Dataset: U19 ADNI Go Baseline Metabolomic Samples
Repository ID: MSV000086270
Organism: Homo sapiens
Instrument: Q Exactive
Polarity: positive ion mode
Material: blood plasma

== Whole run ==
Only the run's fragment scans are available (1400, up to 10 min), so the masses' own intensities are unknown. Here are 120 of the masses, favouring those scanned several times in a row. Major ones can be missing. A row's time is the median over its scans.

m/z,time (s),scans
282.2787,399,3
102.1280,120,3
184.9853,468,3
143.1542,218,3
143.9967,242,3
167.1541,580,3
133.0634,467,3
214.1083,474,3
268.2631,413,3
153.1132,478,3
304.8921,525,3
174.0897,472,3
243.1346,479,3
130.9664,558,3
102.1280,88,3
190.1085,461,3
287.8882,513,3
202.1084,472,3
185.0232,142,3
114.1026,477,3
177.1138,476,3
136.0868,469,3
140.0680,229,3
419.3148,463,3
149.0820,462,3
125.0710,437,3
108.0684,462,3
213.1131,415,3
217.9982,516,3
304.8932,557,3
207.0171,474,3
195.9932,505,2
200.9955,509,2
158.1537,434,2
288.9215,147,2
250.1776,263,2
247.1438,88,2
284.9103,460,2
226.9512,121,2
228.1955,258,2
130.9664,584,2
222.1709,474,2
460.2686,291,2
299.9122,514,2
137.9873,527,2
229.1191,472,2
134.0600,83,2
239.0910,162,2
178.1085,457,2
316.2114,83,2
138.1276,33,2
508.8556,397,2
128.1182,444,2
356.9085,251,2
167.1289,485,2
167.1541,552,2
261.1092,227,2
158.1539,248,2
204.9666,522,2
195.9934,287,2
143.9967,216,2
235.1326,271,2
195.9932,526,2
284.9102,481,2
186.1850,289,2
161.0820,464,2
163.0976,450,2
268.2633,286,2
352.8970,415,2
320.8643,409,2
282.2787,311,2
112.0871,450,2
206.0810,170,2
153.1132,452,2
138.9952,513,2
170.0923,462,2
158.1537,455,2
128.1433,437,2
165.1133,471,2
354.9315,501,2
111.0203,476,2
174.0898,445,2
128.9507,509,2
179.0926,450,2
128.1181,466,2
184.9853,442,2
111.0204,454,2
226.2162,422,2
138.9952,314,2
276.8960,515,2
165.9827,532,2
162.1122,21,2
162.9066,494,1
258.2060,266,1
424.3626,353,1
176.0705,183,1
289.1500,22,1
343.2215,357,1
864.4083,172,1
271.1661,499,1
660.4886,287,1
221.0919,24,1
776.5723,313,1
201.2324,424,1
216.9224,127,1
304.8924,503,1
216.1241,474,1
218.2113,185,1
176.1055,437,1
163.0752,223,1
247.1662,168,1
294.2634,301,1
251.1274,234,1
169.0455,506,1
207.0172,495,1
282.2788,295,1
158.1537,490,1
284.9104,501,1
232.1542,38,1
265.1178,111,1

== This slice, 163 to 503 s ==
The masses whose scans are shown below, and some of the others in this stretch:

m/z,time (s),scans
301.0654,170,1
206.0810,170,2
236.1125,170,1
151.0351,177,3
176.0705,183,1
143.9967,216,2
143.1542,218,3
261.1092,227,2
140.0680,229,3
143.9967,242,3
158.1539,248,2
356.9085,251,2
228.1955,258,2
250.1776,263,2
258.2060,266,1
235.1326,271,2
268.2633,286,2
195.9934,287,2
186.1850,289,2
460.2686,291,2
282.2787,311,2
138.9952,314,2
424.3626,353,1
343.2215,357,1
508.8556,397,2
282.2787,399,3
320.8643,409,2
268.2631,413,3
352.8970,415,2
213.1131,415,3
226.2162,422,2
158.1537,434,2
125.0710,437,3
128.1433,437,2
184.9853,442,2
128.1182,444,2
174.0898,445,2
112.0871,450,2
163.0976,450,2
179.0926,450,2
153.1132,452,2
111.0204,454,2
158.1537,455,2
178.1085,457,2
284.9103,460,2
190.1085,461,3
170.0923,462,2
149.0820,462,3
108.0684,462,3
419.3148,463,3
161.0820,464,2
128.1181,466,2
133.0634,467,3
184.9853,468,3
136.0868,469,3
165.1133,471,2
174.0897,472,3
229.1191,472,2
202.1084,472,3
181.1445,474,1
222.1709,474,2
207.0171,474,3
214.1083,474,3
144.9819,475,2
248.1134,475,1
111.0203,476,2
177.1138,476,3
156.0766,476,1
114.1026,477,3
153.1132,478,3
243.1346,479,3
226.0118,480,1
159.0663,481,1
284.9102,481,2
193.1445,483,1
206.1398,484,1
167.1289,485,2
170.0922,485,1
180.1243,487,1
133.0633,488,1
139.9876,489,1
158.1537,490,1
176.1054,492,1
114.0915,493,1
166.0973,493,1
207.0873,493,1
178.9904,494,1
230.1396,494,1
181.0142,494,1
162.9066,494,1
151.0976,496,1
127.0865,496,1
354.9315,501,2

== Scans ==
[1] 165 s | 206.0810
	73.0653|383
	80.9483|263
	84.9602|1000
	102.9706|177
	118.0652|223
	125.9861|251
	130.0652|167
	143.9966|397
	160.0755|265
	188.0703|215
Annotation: Best ion formula, uncertain: C11H12NO3+. Some main peaks are unassigned, so the spectrum may be mixed.

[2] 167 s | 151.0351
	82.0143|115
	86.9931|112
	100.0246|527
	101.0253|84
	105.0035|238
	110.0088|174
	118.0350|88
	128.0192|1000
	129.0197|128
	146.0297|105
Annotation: Reads as magnesium adduct ion (MgC5H7N2O2+).

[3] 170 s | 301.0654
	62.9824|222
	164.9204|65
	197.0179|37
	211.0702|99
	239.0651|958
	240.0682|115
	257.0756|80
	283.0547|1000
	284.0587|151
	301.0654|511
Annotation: Neutral losses: H2O to 283.0547. Tentative formulas, best first: C13H18O4PS+, score 0.11.

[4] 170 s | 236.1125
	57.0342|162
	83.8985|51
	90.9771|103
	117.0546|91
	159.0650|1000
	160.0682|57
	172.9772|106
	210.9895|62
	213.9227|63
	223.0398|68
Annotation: [M+NH4]+ of C9H14O6, probably triacetin, CC(=O)OCC(COC(C)=O)OC(C)=O.
Candidates for C9H14O6 [M+NH4]+, with the chance of each: triacetin, CC(=O)OCC(COC(C)=O)OC(C)=O 89%; not listed 11%
Peak formulas, by exact mass: 159.0650 C7H11O4+ loss of C2H7NO2; 117.0546 C5H9O3+; 57.0342 C3H5O+

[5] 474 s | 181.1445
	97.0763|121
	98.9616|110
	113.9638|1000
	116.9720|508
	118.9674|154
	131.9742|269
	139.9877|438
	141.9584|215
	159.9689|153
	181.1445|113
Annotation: Composition C9H17N4+; not identified further. Another ion of the same compound would help confirm this. Some main peaks are unassigned, so the spectrum may be mixed.

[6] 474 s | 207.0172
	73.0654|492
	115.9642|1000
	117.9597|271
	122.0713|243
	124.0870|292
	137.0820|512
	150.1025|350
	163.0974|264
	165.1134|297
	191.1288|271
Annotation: Not annotated.

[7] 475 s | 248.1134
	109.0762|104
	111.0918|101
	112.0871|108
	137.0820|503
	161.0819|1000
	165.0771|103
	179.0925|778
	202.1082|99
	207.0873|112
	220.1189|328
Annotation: Neutral losses: CO to 220.1189. Fragments with one fitting formula: 161.0819 C8H9N4+, 137.0820 C6H9N4+, 112.0871 C5H10N3+, 111.0918 C6H11N2+, 109.0762 C6H9N2+. Tentative formulas, best first: C11H14N5O2+, score 0.27.

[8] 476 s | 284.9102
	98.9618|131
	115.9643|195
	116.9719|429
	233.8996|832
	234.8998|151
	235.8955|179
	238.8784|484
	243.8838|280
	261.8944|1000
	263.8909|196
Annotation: Reads as inorganic or metal-containing ion.

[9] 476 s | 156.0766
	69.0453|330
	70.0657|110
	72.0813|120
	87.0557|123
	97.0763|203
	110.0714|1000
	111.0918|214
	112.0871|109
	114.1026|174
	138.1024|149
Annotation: [M+H]+ of C6H9N3O2; best candidate, uncertain: histidine, NC(Cc1c[nH]cn1)C(=O)O.
Candidates for C6H9N3O2 [M+H]+, with the chance of each: histidine, NC(Cc1c[nH]cn1)C(=O)O 63%; not listed 37%
Peak formulas, by exact mass: 112.0871 C5H10N3+ loss of CO2; 110.0714 C5H8N3+ loss of CH2O2; 97.0763 C5H9N2+ loss of CHNO2; 87.0557 C3H7N2O+ loss of C3H3NO; 72.0813 C4H10N+ loss of C2N2O2; 70.0657 C4H8N+ loss of C2H2N2O2; 69.0453 C3H5N2+ loss of C3H5NO2

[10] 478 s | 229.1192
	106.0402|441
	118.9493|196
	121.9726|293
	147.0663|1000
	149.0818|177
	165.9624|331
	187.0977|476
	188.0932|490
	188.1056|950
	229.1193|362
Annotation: Best ion formula, uncertain: C11H13N6+. This spectrum alone may not be enough to confirm it.
Peak formulas, by exact mass: 229.1193 C11H13N6+ precursor; 188.1056 C10H12N4+•; 188.0932 C9H10N5+ loss of C2H3N; 187.0977 C10H11N4+ loss of CH2N2; 149.0818 C7H9N4+ loss of C4H4N2; 147.0663 C7H7N4+ loss of C4H6N2; 106.0402 C5H4N3+

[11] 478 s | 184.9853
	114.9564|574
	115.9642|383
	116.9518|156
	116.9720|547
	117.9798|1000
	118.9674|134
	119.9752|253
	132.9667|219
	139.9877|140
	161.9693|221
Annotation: Reads as inorganic or metal-containing ion.

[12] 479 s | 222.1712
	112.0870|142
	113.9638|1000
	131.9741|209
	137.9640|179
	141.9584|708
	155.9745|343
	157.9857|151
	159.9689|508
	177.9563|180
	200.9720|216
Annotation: Best ion formula, uncertain: C11H20N5+. This spectrum alone may not be enough to confirm it. Some main peaks are unassigned, so the spectrum may be mixed.

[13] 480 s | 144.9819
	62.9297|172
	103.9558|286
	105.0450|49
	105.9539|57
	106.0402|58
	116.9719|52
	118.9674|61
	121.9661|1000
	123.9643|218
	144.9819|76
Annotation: Reads as inorganic or metal-containing ion.

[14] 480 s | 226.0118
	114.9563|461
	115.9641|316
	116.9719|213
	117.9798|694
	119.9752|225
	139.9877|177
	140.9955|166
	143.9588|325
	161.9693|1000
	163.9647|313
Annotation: Reads as inorganic or metal-containing ion.

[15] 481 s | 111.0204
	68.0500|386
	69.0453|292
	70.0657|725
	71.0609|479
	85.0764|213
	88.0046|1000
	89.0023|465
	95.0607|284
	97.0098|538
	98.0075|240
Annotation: Not annotated.

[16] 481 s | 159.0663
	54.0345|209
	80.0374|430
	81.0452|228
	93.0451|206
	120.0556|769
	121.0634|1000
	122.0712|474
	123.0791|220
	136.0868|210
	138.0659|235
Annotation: Best ion formula, uncertain: C8H7N4+. Another ion of the same compound would help confirm this.

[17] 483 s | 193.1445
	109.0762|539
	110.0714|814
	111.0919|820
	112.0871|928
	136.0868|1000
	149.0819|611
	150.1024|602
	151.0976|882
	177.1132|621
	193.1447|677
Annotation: Best ion formula, uncertain: C10H17N4+. A better scan would help confirm this.
Peak formulas, by exact mass: 193.1447 C10H17N4+ precursor; 151.0976 C7H11N4+ loss of C3H6; 150.1024 C8H12N3+ loss of C2H5N; 149.0819 C7H9N4+ loss of C3H8; 136.0868 C7H10N3+ loss of C3H7N; 112.0871 C5H10N3+ loss of C5H7N; 111.0919 C6H11N2+ loss of C4H6N2; 110.0714 C5H8N3+ loss of C5H9N; 109.0762 C6H9N2+ loss of C4H8N2

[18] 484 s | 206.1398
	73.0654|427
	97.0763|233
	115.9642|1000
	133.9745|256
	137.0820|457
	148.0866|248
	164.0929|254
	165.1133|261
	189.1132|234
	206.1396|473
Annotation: Best ion formula, uncertain: C10H16N5+.
Peak formulas, by exact mass: 206.1396 C10H16N5+ precursor; 189.1132 C10H13N4+ loss of NH3; 165.1133 C8H13N4+ loss of C2H3N; 164.0929 C7H10N5+ loss of C3H6; 148.0866 C8H10N3+ loss of C2H6N2; 137.0820 C6H9N4+ loss of C4H7N; 97.0763 C5H9N2+

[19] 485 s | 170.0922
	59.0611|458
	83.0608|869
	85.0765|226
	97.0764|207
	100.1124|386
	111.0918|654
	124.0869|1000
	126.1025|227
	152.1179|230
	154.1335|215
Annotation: Ion C7H12N3O2+, likely [M+H]+ of C7H11N3O2; structure open.
Candidates, with the chance of each: 1-Methyl-L-histidine, Cn1cnc(CC(N)C(=O)O)c1 as [M+H]+ 6%; 3-methylhistidine, C[n+]1c[nH]cc1CC(N)C(=O)O as [M+H]+ 6%; 2-(1H-imidazol-5-ylmethylamino)propanoic acid, CC(NCc1cnc[nH]1)C(=O)O as [M+H]+ 4%; not listed 84%
Peak formulas, by exact mass: 126.1025 C6H12N3+ loss of CO2; 124.0869 C6H10N3+ loss of CH2O2; 111.0918 C6H11N2+ loss of CHNO2; 97.0764 C5H9N2+ loss of C2H3NO2; 85.0765 C4H9N2+ loss of C3H3NO2; 83.0608 C4H7N2+ loss of C3H5NO2; 59.0611 C2H7N2+

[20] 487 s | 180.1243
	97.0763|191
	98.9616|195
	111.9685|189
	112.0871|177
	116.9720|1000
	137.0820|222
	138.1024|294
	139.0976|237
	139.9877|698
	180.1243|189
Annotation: Best ion formula, uncertain: C8H14N5+.

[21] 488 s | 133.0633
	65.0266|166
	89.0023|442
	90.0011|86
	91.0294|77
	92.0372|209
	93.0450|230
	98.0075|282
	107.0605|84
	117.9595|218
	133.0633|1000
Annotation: Fragments with one fitting formula: 93.0450 C5H5N2+, 91.0294 C5H3N2+.

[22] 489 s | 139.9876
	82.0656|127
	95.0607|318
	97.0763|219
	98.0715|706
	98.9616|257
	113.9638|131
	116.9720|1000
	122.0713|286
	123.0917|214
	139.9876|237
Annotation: Reads as inorganic or metal-containing ion. A better scan would help confirm this.

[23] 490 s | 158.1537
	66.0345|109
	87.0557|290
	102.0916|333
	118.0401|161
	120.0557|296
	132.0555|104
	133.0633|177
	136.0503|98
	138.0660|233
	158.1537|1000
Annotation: Ion C9H20NO+, likely [M+H]+ of C9H19NO; structure open.

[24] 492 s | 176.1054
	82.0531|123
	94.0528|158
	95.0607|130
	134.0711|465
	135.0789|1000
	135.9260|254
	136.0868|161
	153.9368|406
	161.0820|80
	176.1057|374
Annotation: Fragments with one fitting formula: 161.0820 C8H9N4+, 136.0868 C7H10N3+, 134.0711 C7H8N3+.

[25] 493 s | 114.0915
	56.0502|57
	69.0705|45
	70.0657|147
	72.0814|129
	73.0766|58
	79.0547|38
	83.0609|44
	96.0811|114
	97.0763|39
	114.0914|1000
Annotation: Ion C6H12NO+, likely [M+H]+ of C6H11NO; structure open.
Peak formulas, by exact mass: 114.0914 C6H12NO+ precursor; 96.0811 C6H10N+ loss of H2O; 79.0547 C6H7+ loss of H2O + NH3; 72.0814 C4H10N+ loss of C2H2O; 70.0657 C4H8N+ loss of C2H4O; 69.0705 C5H9+ loss of CH3NO; 56.0502 C3H6N+ loss of C3H6O

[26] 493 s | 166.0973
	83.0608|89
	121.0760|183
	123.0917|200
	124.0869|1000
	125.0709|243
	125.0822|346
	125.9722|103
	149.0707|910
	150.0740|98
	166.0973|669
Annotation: Ion C8H12N3O+, likely [M+H]+ of C8H11N3O; structure open.
Peak formulas, by exact mass: 166.0973 C8H12N3O+ precursor; 149.0707 C8H9N2O+ loss of NH3; 125.0709 C6H9N2O+ loss of C2H3N; 124.0869 C6H10N3+ loss of C2H2O; 123.0917 C7H11N2+ loss of HNCO; 121.0760 C7H9N2+ loss of CH3NO; 83.0608 C4H7N2+ loss of C4H5NO

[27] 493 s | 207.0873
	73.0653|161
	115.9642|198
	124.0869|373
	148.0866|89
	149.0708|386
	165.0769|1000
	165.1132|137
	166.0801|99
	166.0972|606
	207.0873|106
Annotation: Neutral losses: C2H2O to 165.0769. Fragments with one fitting formula: 148.0866 C8H10N3+, 124.0869 C6H10N3+.

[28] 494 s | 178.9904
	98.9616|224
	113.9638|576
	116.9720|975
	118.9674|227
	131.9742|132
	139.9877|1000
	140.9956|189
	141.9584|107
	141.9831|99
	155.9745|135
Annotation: Reads as inorganic or metal-containing ion.

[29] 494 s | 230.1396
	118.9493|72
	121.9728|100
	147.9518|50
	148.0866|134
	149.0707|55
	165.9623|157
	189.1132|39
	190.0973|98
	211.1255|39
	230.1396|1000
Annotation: Composition C12H16N5+; not identified further. A better scan would help confirm this.

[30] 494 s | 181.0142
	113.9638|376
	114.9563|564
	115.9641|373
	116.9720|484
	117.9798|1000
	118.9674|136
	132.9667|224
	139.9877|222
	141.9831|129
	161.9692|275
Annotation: Reads as inorganic or metal-containing ion.

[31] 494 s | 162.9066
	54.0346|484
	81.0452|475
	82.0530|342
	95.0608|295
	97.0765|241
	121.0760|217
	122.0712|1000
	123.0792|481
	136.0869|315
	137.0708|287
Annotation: Reads as inorganic or metal-containing ion. A better scan would help confirm this.

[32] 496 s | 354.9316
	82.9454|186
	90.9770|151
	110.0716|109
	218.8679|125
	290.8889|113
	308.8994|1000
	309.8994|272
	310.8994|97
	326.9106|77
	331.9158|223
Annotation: Reads as inorganic or metal-containing ion.

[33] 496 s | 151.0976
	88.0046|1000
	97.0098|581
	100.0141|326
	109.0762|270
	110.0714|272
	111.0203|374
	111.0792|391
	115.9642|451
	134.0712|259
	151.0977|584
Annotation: Composition C7H11N4+; not identified further. A better scan would help confirm this.

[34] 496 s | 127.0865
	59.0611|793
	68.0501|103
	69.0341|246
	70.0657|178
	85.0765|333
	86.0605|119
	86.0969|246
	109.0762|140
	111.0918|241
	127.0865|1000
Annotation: Ion C6H11N2O+, likely [M+H]+ of C6H10N2O; structure open.
Peak formulas, by exact mass: 127.0865 C6H11N2O+ precursor; 109.0762 C6H9N2+ loss of H2O; 86.0605 C4H8NO+ loss of C2H3N; 85.0765 C4H9N2+ loss of C2H2O; 70.0657 C4H8N+ loss of C2H3NO; 69.0341 C4H5O+ loss of C2H6N2; 68.0501 C4H6N+ loss of C2H5NO; 59.0611 C2H7N2+ loss of C4H4O

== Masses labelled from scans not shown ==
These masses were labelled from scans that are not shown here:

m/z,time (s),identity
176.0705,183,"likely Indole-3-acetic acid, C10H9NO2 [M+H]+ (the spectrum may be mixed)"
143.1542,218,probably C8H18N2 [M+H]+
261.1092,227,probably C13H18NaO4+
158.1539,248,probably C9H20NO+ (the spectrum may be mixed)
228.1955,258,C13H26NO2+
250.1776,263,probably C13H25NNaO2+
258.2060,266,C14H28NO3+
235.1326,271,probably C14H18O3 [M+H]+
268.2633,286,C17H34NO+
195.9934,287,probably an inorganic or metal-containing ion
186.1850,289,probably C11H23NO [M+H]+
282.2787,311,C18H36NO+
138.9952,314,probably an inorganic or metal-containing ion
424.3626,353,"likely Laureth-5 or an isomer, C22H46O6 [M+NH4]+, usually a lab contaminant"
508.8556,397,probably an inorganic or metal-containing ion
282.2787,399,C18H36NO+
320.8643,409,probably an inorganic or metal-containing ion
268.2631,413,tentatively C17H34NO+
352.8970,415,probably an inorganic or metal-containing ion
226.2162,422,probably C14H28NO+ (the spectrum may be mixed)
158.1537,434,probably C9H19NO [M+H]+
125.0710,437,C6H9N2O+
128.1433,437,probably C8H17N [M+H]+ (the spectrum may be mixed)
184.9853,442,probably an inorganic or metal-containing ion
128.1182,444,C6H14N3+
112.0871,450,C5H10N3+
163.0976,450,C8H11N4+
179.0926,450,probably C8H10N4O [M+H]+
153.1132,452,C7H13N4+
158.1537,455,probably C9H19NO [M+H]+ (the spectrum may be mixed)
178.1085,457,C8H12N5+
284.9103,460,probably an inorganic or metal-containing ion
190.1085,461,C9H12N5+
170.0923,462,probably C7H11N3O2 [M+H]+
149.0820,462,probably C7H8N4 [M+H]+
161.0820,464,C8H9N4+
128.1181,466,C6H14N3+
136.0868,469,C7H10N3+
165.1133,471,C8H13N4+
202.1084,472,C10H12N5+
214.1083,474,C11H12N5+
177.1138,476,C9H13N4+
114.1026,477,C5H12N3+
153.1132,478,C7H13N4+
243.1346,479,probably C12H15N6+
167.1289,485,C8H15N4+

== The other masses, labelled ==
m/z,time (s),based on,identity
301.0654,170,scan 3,not assigned
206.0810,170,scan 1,tentatively C11H12NO3+ (the spectrum may be mixed)
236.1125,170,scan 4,"likely triacetin, C9H14O6 [M+NH4]+"
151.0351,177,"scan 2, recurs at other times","probably a magnesium adduct ion (perhaps background, or a peak's tail)"
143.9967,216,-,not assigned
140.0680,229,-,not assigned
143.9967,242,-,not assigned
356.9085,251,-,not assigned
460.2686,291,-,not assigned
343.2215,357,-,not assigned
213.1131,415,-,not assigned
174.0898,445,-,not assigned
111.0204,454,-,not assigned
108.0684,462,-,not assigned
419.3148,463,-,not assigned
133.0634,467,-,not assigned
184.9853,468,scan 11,probably an inorganic or metal-containing ion
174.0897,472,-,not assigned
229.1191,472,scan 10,tentatively C11H13N6+
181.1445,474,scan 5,probably C9H17N4+ (the spectrum may be mixed)
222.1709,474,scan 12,tentatively C11H20N5+ (the spectrum may be mixed)
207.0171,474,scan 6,not assigned
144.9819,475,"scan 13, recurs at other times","probably an inorganic or metal-containing ion (perhaps background, or a peak's tail)"
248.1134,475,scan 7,not assigned
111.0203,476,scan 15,not assigned
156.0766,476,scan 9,"tentatively histidine, C6H9N3O2 [M+H]+"
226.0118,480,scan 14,probably an inorganic or metal-containing ion
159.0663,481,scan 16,tentatively C8H7N4+
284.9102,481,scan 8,probably an inorganic or metal-containing ion
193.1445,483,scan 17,tentatively C10H17N4+
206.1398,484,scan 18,tentatively C10H16N5+
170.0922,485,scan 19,probably C7H11N3O2 [M+H]+
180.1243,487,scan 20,tentatively C8H14N5+
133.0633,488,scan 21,not assigned
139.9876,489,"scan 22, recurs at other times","probably an inorganic or metal-containing ion (perhaps background, or a peak's tail)"
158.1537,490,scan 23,probably C9H19NO [M+H]+
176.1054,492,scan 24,not assigned
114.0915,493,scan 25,probably C6H11NO [M+H]+
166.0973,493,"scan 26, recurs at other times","probably C8H11N3O [M+H]+ (perhaps background, or a peak's tail)"
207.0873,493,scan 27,not assigned
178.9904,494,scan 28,probably an inorganic or metal-containing ion
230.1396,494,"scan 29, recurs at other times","probably C12H16N5+ (perhaps background, or a peak's tail)"
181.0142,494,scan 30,probably an inorganic or metal-containing ion
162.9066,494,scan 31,probably an inorganic or metal-containing ion
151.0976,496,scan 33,probably C7H11N4+
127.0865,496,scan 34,probably C6H10N2O [M+H]+
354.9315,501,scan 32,probably an inorganic or metal-containing ion